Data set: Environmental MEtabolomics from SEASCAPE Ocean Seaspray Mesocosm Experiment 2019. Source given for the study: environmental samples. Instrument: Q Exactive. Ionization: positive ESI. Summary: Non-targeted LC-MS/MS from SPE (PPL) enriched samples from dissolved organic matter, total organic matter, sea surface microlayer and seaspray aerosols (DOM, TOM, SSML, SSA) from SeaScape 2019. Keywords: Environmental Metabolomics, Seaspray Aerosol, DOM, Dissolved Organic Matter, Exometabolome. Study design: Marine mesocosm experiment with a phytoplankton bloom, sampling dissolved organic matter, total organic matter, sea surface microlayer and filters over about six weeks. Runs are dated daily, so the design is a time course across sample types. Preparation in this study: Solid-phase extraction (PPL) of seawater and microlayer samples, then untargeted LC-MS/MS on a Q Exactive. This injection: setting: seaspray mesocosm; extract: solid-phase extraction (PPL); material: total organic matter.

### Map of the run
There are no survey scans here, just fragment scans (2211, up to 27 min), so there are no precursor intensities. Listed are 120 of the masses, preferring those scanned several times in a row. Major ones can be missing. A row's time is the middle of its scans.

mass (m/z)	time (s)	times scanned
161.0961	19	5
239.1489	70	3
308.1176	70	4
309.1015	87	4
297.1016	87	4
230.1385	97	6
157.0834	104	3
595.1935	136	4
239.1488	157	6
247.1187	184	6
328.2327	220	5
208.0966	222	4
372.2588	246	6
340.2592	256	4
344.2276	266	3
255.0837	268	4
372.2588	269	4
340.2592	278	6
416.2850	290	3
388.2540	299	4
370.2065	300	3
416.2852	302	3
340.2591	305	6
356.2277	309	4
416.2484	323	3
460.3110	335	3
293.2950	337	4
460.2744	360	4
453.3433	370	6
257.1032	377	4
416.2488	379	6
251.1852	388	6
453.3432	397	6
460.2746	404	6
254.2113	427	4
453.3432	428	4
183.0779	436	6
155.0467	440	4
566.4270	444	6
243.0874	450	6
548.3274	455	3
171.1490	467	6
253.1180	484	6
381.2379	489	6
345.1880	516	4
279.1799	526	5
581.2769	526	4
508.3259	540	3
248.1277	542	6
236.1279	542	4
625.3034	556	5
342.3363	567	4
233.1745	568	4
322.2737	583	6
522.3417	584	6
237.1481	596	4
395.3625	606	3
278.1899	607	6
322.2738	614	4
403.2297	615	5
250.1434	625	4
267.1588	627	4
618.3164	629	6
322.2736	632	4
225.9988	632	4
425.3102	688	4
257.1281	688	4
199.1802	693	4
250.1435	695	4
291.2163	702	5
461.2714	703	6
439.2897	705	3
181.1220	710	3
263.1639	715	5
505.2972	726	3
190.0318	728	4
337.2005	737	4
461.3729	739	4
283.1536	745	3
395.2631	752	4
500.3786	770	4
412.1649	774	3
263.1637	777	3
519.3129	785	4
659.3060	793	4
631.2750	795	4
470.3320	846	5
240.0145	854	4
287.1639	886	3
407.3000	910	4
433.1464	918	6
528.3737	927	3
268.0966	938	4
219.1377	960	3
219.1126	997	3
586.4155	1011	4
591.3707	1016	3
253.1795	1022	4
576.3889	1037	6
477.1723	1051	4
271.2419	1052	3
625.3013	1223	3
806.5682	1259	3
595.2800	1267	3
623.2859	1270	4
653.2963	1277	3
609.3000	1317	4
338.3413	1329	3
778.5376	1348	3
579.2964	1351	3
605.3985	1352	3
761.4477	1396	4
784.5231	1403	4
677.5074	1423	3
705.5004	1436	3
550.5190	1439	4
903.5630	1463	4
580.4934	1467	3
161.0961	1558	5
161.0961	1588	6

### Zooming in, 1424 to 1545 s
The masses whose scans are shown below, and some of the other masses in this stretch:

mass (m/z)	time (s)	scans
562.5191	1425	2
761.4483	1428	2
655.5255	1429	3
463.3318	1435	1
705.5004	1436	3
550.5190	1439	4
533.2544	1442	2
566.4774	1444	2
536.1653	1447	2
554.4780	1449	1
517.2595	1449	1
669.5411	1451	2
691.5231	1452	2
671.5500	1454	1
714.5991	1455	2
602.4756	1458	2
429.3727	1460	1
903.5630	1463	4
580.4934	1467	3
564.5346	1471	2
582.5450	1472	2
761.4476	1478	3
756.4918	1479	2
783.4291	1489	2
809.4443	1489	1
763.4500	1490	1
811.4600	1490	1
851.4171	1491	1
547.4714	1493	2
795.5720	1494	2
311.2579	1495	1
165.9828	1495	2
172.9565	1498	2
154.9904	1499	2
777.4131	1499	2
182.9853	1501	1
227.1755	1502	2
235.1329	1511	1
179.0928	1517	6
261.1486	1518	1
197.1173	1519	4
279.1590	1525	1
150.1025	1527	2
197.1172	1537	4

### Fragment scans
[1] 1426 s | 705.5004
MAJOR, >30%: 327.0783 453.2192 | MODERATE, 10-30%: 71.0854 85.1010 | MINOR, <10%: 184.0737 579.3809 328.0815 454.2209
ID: Ion formula probably C45H70O4P+. Likely class: Organic phosphoric acids and derivatives.
Chance of each structure for C45H69O4P [M+H]+:
tris(2-nonylphenyl) phosphate, CCCCCCCCCc1ccccc1OP(=O)(Oc1ccccc1CCCCCCCCC)Oc1ccccc1CCCCCCCCC 0.09
tris[2-(7-methyloctyl)phenyl] phosphate, CC(C)CCCCCCc1ccccc1OP(=O)(Oc1ccccc1CCCCCCC(C)C)Oc1ccccc1CCCCCCC(C)C 0.07
tris(4-nonylphenyl) phosphate, CCCCCCCCCc1ccc(OP(=O)(Oc2ccc(CCCCCCCCC)cc2)Oc2ccc(CCCCCCCCC)cc2)cc1 0.07
CCCCCCC(C)(C)c1ccc(OP(=O)(Oc2ccc(C(C)(C)CCCCCC)cc2)Oc2ccc(C(C)(C)CCCCCC)cc2)cc1 (in silico) 0.04
other 0.73
Peak formulas, by exact mass:
453.2192 C27H34O4P+
327.0783 C18H16O4P+
85.1010 C6H13+
71.0854 C5H11+

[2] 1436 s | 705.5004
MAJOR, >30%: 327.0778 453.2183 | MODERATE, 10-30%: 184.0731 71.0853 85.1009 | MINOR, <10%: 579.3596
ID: Ion formula probably C45H70O4P+. Likely class: Organic phosphoric acids and derivatives.
Chance of each structure for C45H69O4P [M+H]+:
tris(2-nonylphenyl) phosphate, CCCCCCCCCc1ccccc1OP(=O)(Oc1ccccc1CCCCCCCCC)Oc1ccccc1CCCCCCCCC 0.09
tris[2-(7-methyloctyl)phenyl] phosphate, CC(C)CCCCCCc1ccccc1OP(=O)(Oc1ccccc1CCCCCCC(C)C)Oc1ccccc1CCCCCCC(C)C 0.07
tris(4-nonylphenyl) phosphate, CCCCCCCCCc1ccc(OP(=O)(Oc2ccc(CCCCCCCCC)cc2)Oc2ccc(CCCCCCCCC)cc2)cc1 0.07
CCCCCCC(C)(C)c1ccc(OP(=O)(Oc2ccc(C(C)(C)CCCCCC)cc2)Oc2ccc(C(C)(C)CCCCCC)cc2)cc1 (in silico) 0.04
other 0.73
Peak formulas, by exact mass:
579.3596 C36H52O4P+
453.2183 C27H34O4P+
327.0778 C18H16O4P+
85.1009 C6H13+
71.0853 C5H11+

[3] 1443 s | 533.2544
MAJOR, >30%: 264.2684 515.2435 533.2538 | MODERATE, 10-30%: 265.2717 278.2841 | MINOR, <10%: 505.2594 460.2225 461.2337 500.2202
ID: Ion formula probably C33H33N4O3+. Some main peaks are unassigned, so the spectrum may be mixed.

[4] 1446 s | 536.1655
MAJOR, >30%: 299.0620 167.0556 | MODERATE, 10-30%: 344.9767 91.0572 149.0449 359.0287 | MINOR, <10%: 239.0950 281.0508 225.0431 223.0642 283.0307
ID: Reads as siloxane background ion.

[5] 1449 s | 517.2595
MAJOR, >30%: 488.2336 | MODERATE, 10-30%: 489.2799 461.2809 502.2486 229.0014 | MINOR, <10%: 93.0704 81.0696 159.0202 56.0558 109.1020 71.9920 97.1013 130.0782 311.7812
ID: By mass alone: 97.1013 C7H13+, 81.0696 C6H9+.

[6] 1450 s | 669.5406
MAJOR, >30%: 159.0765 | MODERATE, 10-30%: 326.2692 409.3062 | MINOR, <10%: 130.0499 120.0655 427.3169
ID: Ion C38H73N2O7+, likely [M+H]+ of C38H72N2O7; structure open.
Peak formulas, by exact mass:
427.3169 C23H43N2O5+
409.3062 C23H41N2O4+
326.2692 C19H36NO3+
159.0765 C6H11N2O3+
130.0499 C5H8NO3+
120.0655 C4H10NO3+

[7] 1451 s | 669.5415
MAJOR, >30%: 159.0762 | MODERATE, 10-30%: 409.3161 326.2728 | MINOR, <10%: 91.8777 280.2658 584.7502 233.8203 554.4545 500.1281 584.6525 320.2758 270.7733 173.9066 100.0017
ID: Ion C38H73N2O7+, likely [M+H]+ of C38H72N2O7; structure open. Likely class: Carboxylic acids and derivatives. A better scan would help confirm this.
Peak formulas, by exact mass:
409.3161 C21H45O7+
159.0762 C6H11N2O3+

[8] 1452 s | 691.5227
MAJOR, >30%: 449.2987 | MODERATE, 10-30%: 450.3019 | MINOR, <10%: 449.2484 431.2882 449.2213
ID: Appears at about the same time as scan 6, and the two masses fit one molecule, C38H72N2O7, as [M+H]+ there and [M+Na]+ here. So this ion is probably C38H72N2NaO7+.
Chance of each structure for C38H72N2O7 [M+Na]+:
CC(C)CCCCCCCCCCCC(=O)OC(CCCCCCCCCCCC(C)C)CC(=O)NCCC(=O)NC(CO)C(=O)O 0.10
COC(=O)C(CO)NC(=O)CNC(=O)CC(CCCCCCCCCCCC(C)C)OC(=O)CCCCCCCCCCCC(C)C (in silico) 0.10
CC(C)CCCCCCCCCCCC(=O)OC(CCCCCCCCCCCC(C)C)CC(=O)NCC(=O)NC(C(=O)O)C(C)O 0.04
CC(C)CCCCCCCCCCCCC(CC(=O)NCC(=O)NC(CO)C(=O)O)OC(=O)CCCCCCCCCCCC(C)C (in silico) 0.03
other 0.73
Peak formulas, by exact mass:
449.2987 C23H42N2NaO5+
431.2882 C23H40N2NaO4+

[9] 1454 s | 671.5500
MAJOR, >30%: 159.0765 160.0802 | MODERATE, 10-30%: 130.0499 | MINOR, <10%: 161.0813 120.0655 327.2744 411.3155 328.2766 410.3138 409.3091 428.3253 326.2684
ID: By mass alone: 159.0765 C6H11N2O3+, 130.0499 C5H8NO3+, 120.0655 C4H10NO3+.

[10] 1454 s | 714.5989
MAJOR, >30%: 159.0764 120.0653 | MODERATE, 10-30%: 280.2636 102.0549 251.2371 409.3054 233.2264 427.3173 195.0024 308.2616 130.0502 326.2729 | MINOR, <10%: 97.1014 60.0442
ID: By mass alone: 159.0764 C6H11N2O3+, 130.0502 C5H8NO3+, 120.0653 C4H10NO3+, 102.0549 C4H8NO2+, 97.1014 C7H13+, 60.0442 C2H6NO+. Formula candidates: C40H80N3O7+ 0.13.

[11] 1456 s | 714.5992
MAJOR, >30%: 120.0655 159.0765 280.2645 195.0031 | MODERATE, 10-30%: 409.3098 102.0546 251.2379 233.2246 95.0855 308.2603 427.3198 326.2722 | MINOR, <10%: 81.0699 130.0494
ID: By mass alone: 159.0765 C6H11N2O3+, 130.0494 C5H8NO3+, 120.0655 C4H10NO3+, 102.0546 C4H8NO2+, 95.0855 C7H11+, 81.0699 C6H9+.

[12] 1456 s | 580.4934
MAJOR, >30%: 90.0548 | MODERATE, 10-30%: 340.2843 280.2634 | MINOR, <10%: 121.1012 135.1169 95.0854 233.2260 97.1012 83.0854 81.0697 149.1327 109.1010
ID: The ion is C35H66NO5+. Likely class: Carboxylic acids and derivatives.
Peak formulas, by exact mass:
340.2843 C20H38NO3+
280.2634 C18H34NO+
233.2260 C17H29+
149.1327 C11H17+
135.1169 C10H15+
121.1012 C9H13+
109.1010 C8H13+
97.1012 C7H13+
95.0854 C7H11+
90.0548 C3H8NO2+
83.0854 C6H11+
81.0697 C6H9+

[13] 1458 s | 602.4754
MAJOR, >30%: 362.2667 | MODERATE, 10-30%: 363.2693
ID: [M+Na]+ of C35H65NO5; a weak lead is 2-[9-[(Z)-pentadec-9-enoyl]oxyoctadecanoylamino]acetic acid, CCCCCC=CCCCCCCCC(=O)OC(CCCCCCCCC)CCCCCCCC(=O)NCC(=O)O or something close to it. Likely class: Carboxylic acids and derivatives.
Chance of each structure for C35H65NO5 [M+Na]+:
2-[9-[(Z)-pentadec-9-enoyl]oxyoctadecanoylamino]acetic acid, CCCCCC=CCCCCCCCC(=O)OC(CCCCCCCCC)CCCCCCCC(=O)NCC(=O)O 0.17
COC(=O)CNC(=O)CC(CCCCCCCCCCCC(C)C)OC(=O)CCC=CCCCCCCCC(C)C 0.13
CC(C)CCCCCCCC=CCCC(=O)OC(CCCCCCCCCCCCC(C)C)CC(=O)NCC(=O)O (in silico) 0.05
other 0.65
Peak formulas, by exact mass:
362.2667 C20H37NNaO3+

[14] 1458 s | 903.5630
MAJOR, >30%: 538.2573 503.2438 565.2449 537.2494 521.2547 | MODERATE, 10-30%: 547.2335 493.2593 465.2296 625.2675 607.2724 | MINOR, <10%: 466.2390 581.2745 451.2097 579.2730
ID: [M+H]+ of C55H74N4O7; a weak lead is C=Cc1c(C)c2cc3nc(c4c5nc(cc6[nH]c(cc1[nH]2)c(C)c6CC)C(C)=C5C(=O)OC4(O)C(=O)OC)C(CCC(=O)OCC=C(C)CCCC(C)CCCC(C)CCCC(C)C)C3C or something close to it. Likely class: Tetrapyrroles and derivatives. A better scan would help confirm this.
Peak formulas, by exact mass:
581.2745 C34H37N4O5+
579.2730 C37H39O6+
565.2449 C33H33N4O5+
547.2335 C33H31N4O4+
538.2573 C34H36NO5+
537.2494 C32H33N4O4+
521.2547 C32H33N4O3+
465.2296 C31H31NO3+•

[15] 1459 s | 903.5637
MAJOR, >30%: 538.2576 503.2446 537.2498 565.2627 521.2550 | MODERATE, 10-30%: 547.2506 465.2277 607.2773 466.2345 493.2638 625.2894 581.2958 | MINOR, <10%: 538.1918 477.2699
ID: [M+H]+ of C55H74N4O7; a weak lead is C=Cc1c(C)c2cc3nc(c4c5nc(cc6[nH]c(cc1[nH]2)c(C)c6CC)C(C)=C5C(=O)OC4(O)C(=O)OC)C(CCC(=O)OCC=C(C)CCCC(C)CCCC(C)CCCC(C)C)C3C or something close to it. Likely class: Tetrapyrroles and derivatives. A better scan would help confirm this.
Peak formulas, by exact mass:
625.2894 C37H41N2O7+
581.2958 C31H41N4O7+
538.2576 C34H36NO5+
537.2498 C32H33N4O4+
521.2550 C32H33N4O3+
503.2446 C32H31N4O2+
477.2699 C24H37N4O6+

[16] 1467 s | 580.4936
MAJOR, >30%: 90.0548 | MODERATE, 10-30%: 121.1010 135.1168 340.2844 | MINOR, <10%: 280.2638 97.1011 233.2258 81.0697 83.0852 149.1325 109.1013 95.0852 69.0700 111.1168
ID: Ion C35H66NO5+, likely [M+H]+ of C35H65NO5; structure open. Likely class: Carboxylic acids and derivatives.
Chance of each structure for C35H65NO5 [M+H]+:
COC(=O)CNC(=O)CC(CCCCCCCCCCCC(C)C)OC(=O)CCC=CCCCCCCCC(C)C 0.46
other 0.54
Peak formulas, by exact mass:
340.2844 C20H38NO3+
280.2638 C18H34NO+
233.2258 C17H29+
149.1325 C11H17+
135.1168 C10H15+
121.1010 C9H13+
111.1168 C8H15+
109.1013 C8H13+
97.1011 C7H13+
95.0852 C7H11+
90.0548 C3H8NO2+
83.0852 C6H11+
81.0697 C6H9+
69.0700 C5H9+

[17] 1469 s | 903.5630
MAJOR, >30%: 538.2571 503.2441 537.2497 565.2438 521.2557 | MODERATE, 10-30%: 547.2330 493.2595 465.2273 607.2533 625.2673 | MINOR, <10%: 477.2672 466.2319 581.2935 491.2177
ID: [M+H]+ of C55H74N4O7; a weak lead is C=Cc1c(C)c2cc3nc(c4c5nc(cc6[nH]c(cc1[nH]2)c(C)c6CC)C(C)=C5C(=O)OC4(O)C(=O)OC)C(CCC(=O)OCC=C(C)CCCC(C)CCCC(C)CCCC(C)C)C3C or something close to it. Likely class: Tetrapyrroles and derivatives. A better scan would help confirm this.
Peak formulas, by exact mass:
607.2533 C35H35N4O6+
565.2438 C33H33N4O5+
547.2330 C33H31N4O4+
537.2497 C32H33N4O4+
503.2441 C32H31N4O2+
493.2595 C31H33N4O2+
491.2177 C28H31N2O6+
466.2319 C26H32N3O5+

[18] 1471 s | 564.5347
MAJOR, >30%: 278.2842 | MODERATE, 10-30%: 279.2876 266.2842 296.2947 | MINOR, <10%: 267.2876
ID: Ion C36H70NO3+, likely [M+H]+ of C36H69NO3; structure open. Likely class: Sphingolipids.
Peak formulas, by exact mass:
296.2947 C19H38NO+
278.2842 C19H36N+
266.2842 C18H36N+

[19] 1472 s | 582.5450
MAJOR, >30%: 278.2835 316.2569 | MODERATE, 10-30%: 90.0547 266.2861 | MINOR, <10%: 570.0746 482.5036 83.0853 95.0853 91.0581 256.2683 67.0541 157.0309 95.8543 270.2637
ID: A weak lead: Cer 36:1;O3, C36H71NO4, [M+H]+.
Peak formulas, by exact mass:
278.2835 C19H36N+
95.0853 C7H11+
90.0547 C3H8NO2+
83.0853 C6H11+
67.0541 C5H7+

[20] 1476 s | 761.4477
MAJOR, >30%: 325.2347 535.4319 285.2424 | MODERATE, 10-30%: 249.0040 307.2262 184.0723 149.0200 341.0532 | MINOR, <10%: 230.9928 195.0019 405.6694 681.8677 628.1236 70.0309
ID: A weak lead: SQDG 28:0, C37H70O12S, [M+Na]+.
Peak formulas, by exact mass:
535.4319 C31H60NaO5+
341.0532 C11H17O10S+
325.2347 C17H34NaO4+
307.2262 C19H31O3+
285.2424 C17H33O3+
249.0040 C6H10NaO7S+
149.0200 C6H6NaO3+

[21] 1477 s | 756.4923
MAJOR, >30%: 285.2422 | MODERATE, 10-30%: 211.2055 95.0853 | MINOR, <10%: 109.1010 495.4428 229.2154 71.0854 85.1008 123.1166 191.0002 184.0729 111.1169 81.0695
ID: Probably SQDG 28:0, C37H70O12S, as [M+NH4]+.
Peak formulas, by exact mass:
285.2422 C17H33O3+
229.2154 C14H29O2+
211.2055 C14H27O+
191.0002 C6H7O5S+
123.1166 C9H15+
111.1169 C8H15+
109.1010 C8H13+
95.0853 C7H11+
85.1008 C6H13+
81.0695 C6H9+
71.0854 C5H11+

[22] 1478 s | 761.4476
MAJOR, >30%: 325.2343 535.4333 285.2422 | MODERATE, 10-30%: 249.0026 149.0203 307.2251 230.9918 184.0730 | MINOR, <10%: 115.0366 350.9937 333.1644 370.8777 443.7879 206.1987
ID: A weak lead: SQDG 28:0, C37H70O12S, [M+Na]+.
Peak formulas, by exact mass:
535.4333 C31H60NaO5+
325.2343 C17H34NaO4+
285.2422 C17H33O3+
149.0203 C6H6NaO3+
115.0366 C3H8NaO3+

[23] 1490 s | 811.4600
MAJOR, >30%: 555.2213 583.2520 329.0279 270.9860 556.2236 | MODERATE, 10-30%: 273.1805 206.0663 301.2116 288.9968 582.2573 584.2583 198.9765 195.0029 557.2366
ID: No confident match or formula.

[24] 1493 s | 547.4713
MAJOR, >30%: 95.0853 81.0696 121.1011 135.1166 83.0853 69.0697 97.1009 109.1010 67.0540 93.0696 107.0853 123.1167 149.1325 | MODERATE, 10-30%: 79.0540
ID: Ion C35H63O4+, likely [M+H-H2O]+ of C35H64O5; structure open. Likely class: Glycerolipids.
Peak formulas, by exact mass:
149.1325 C11H17+
135.1166 C10H15+
123.1167 C9H15+
121.1011 C9H13+
109.1010 C8H13+
107.0853 C8H11+
97.1009 C7H13+
95.0853 C7H11+
93.0696 C7H9+
83.0853 C6H11+
81.0696 C6H9+
79.0540 C6H7+
69.0697 C5H9+
67.0540 C5H7+

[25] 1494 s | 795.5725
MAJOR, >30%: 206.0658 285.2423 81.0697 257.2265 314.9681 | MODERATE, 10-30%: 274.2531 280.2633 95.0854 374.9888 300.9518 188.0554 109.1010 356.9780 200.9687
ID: By mass alone: 109.1010 C8H13+, 95.0854 C7H11+, 81.0697 C6H9+.

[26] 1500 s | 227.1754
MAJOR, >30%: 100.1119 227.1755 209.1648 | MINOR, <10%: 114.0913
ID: The ion is C12H23N2O2+.
Peak formulas, by exact mass:
227.1755 C12H23N2O2+ (precursor)
209.1648 C12H21N2O+
114.0913 C6H12NO+
100.1119 C6H14N+

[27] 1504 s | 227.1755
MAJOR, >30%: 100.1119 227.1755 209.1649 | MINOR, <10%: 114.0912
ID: The ion is C12H23N2O2+.
Peak formulas, by exact mass:
227.1755 C12H23N2O2+ (precursor)
209.1649 C12H21N2O+
114.0912 C6H12NO+
100.1119 C6H14N+

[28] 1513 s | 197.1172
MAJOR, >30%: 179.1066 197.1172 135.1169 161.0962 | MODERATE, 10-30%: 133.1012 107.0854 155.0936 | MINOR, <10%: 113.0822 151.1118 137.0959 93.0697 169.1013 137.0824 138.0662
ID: Level 2: Loliolide | C11H16O3 | [M+H]+ | CC1(C)CC(O)CC2(C)OC(=O)C=C12. (Organoheterocyclic compounds / Benzofurans).
Peak formulas, by exact mass:
197.1172 C11H17O3+ (precursor)
179.1066 C11H15O2+
161.0962 C11H13O+
151.1118 C10H15O+
137.0959 C9H13O+
135.1169 C10H15+
133.1012 C10H13+
107.0854 C8H11+
93.0697 C7H9+

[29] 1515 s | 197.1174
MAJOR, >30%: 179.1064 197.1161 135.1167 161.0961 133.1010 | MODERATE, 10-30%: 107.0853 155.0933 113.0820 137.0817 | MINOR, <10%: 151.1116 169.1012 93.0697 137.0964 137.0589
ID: Neutral formula C11H16O3 ([M+H]+); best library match Loliolide, SMILES CC1(C)CC(O)CC2(C)OC(=O)C=C12. Stereochemistry is not determined.
Peak formulas, by exact mass:
197.1161 C11H17O3+ (precursor)
179.1064 C11H15O2+
161.0961 C11H13O+
151.1116 C10H15O+
137.0964 C9H13O+
137.0589 C8H9O2+
135.1167 C10H15+
133.1010 C10H13+
107.0853 C8H11+
93.0697 C7H9+

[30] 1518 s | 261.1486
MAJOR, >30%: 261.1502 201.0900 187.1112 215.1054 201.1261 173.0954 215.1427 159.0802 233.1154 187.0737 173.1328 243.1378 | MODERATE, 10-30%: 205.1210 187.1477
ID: The ion is C16H21O3+.
Peak formulas, by exact mass:
261.1502 C16H21O3+ (precursor)
243.1378 C16H19O2+
215.1427 C15H19O+
201.0900 C13H13O2+
187.1477 C14H19+
187.1112 C13H15O+
173.1328 C13H17+
173.0954 C12H13O+
159.0802 C11H11O+

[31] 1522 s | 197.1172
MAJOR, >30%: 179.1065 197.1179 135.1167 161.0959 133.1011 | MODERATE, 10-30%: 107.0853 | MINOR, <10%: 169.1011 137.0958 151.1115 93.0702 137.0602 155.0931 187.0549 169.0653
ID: Level 2: Loliolide | C11H16O3 | [M+H]+ | OC1CC(C)(C)C2=CC(=O)OC2(C)C1. Belongs to Organoheterocyclic compounds > Benzofurans.
Peak formulas, by exact mass:
197.1179 C11H17O3+ (precursor)
179.1065 C11H15O2+
161.0959 C11H13O+
151.1115 C10H15O+
137.0958 C9H13O+
137.0602 C8H9O2+
135.1167 C10H15+
133.1011 C10H13+
107.0853 C8H11+
93.0702 C7H9+

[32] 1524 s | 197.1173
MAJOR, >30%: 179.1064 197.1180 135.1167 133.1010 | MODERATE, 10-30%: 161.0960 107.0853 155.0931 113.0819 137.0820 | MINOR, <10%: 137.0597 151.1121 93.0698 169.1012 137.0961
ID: [M+H]+ of C11H16O3. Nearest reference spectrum Loliolide, C1(O)CC(C)(C)C2=CC(=O)OC2(C)C1; the fit is partial, so an isomer is as likely. Class: Benzofurans.
Peak formulas, by exact mass:
197.1180 C11H17O3+ (precursor)
179.1064 C11H15O2+
161.0960 C11H13O+
151.1121 C10H15O+
137.0961 C9H13O+
137.0597 C8H9O2+
135.1167 C10H15+
133.1010 C10H13+
107.0853 C8H11+
93.0698 C7H9+

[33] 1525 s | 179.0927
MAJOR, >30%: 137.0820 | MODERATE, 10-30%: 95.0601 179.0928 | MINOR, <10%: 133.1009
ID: The ion is C8H11N4O+.
Peak formulas, by exact mass:
179.0928 C8H11N4O+ (precursor)
137.0820 C6H9N4+
95.0601 C5H7N2+

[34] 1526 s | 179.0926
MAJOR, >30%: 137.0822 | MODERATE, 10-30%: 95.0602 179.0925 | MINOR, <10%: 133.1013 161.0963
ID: The ion is C8H11N4O+.
Peak formulas, by exact mass:
179.0925 C8H11N4O+ (precursor)
137.0822 C6H9N4+
95.0602 C5H7N2+

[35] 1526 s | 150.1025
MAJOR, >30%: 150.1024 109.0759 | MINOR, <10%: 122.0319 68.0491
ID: The ion is C8H12N3+.
Peak formulas, by exact mass:
150.1024 C8H12N3+ (precursor)
109.0759 C6H9N2+
68.0491 C4H6N+

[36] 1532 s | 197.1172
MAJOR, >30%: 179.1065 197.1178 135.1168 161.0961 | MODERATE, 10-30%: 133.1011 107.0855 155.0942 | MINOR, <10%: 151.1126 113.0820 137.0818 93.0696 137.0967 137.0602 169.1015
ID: [M+H]+ of Loliolide (C11H16O3); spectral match. CC1(C)CC(O)CC2(C)OC(=O)C=C12. Class: Benzofurans.
Peak formulas, by exact mass:
197.1178 C11H17O3+ (precursor)
179.1065 C11H15O2+
161.0961 C11H13O+
151.1126 C10H15O+
137.0967 C9H13O+
137.0602 C8H9O2+
135.1168 C10H15+
133.1011 C10H13+
107.0855 C8H11+
93.0696 C7H9+

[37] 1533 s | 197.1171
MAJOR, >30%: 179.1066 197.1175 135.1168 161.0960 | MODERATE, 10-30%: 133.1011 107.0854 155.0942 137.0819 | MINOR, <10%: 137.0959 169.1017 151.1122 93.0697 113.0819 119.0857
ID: [M+H]+ of Loliolide (C11H16O3); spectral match. CC1(C)CC(O)CC2(C)OC(=O)C=C12 No standard was run, so an isomer is possible. Belongs to Organoheterocyclic compounds / Benzofurans.
Peak formulas, by exact mass:
197.1175 C11H17O3+ (precursor)
179.1066 C11H15O2+
161.0960 C11H13O+
151.1122 C10H15O+
137.0959 C9H13O+
135.1168 C10H15+
133.1011 C10H13+
119.0857 C9H11+
107.0854 C8H11+
93.0697 C7H9+

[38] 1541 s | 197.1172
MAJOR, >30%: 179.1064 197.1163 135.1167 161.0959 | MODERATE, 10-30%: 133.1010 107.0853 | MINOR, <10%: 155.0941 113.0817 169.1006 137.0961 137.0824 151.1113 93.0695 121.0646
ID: Level 2: Loliolide | C11H16O3 | [M+H]+ | CC1(C)CC(O)CC2(C)OC(=O)C=C12. Belongs to Organoheterocyclic compounds > Benzofurans.
Peak formulas, by exact mass:
197.1163 C11H17O3+ (precursor)
179.1064 C11H15O2+
161.0959 C11H13O+
151.1113 C10H15O+
137.0961 C9H13O+
135.1167 C10H15+
133.1010 C10H13+
121.0646 C8H9O+
107.0853 C8H11+
93.0695 C7H9+

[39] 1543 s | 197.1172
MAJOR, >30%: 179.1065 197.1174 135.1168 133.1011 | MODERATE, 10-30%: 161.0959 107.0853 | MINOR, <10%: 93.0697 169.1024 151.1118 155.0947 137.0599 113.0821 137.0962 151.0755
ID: Loliolide, C11H16O3, [M+H]+, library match (level 2). SMILES CC1(C)CC(O)CC2(C)OC(=O)C=C12 Stereochemistry is not determined.
Peak formulas, by exact mass:
197.1174 C11H17O3+ (precursor)
179.1065 C11H15O2+
161.0959 C11H13O+
151.1118 C10H15O+
151.0755 C9H11O2+
137.0962 C9H13O+
137.0599 C8H9O2+
135.1168 C10H15+
133.1011 C10H13+
107.0853 C8H11+
93.0697 C7H9+

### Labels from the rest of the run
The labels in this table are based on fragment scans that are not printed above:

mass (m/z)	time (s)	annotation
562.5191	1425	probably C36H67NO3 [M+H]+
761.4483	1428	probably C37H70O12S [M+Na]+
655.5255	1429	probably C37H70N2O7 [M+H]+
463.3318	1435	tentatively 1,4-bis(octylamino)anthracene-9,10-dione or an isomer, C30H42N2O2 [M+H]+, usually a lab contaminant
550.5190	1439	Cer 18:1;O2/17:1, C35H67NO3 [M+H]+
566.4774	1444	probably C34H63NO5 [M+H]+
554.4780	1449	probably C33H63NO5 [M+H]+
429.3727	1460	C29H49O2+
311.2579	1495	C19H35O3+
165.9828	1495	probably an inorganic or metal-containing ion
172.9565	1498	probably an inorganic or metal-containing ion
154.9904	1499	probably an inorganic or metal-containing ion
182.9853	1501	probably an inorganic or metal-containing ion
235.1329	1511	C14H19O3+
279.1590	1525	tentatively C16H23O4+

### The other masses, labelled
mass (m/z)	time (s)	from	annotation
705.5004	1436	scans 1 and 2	tentatively C45H70O4P+
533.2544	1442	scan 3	tentatively C33H33N4O3+ (the spectrum may be mixed)
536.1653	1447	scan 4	probably a siloxane background ion
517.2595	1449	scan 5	unlabelled
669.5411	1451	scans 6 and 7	probably C38H72N2O7 [M+H]+
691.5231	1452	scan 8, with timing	probably [M+Na]+ of the molecule that gives 669.5411 (C38H72N2O7)
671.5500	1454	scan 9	unlabelled
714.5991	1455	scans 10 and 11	unlabelled
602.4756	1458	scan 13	tentatively 2-[9-[(Z)-pentadec-9-enoyl]oxyoctadecanoylamino]acetic acid or an isomer, C35H65NO5 [M+Na]+
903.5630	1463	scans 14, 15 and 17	tentatively C=Cc1c(C)c2cc3nc(c4c5nc(cc6[nH]c(cc1[nH]2)c(C)c6CC)C(C)=C5C(=O)OC4(O)C(=O)OC)C(CCC(=O)OCC=C(C)CCCC(C)CCCC(C)CCCC(C)C)C3C or an isomer, C55H74N4O7 [M+H]+
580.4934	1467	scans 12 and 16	probably C35H65NO5 [M+H]+
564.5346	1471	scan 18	probably C36H69NO3 [M+H]+
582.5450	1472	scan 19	tentatively Cer 36:1;O3, C36H71NO4 [M+H]+
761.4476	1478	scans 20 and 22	tentatively SQDG 28:0, C37H70O12S [M+Na]+
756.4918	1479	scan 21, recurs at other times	likely SQDG 28:0, C37H70O12S [M+NH4]+ (perhaps background, or a peak's tail)
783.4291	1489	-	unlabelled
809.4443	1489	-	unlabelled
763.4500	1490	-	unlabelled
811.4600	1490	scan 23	unlabelled
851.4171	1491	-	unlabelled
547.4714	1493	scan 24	probably C35H64O5 [M+H-H2O]+
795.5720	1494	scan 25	unlabelled
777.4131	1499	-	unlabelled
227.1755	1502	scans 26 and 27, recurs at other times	C12H23N2O2+ (perhaps background, or a peak's tail)
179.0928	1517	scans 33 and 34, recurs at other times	C8H11N4O+ (perhaps background, or a peak's tail)
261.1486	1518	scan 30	C16H21O3+
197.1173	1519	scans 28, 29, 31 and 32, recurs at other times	putatively Loliolide, C11H16O3 [M+H]+ (perhaps background, or a peak's tail)
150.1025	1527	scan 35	C8H12N3+
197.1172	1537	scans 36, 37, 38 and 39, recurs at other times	putatively Loliolide, C11H16O3 [M+H]+ (perhaps background, or a peak's tail)

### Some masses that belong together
- At 1451 s, 2 masses probably come from one molecule, C38H72N2O7: 669.5411 [M+H]+ and 691.5231 [M+Na]+.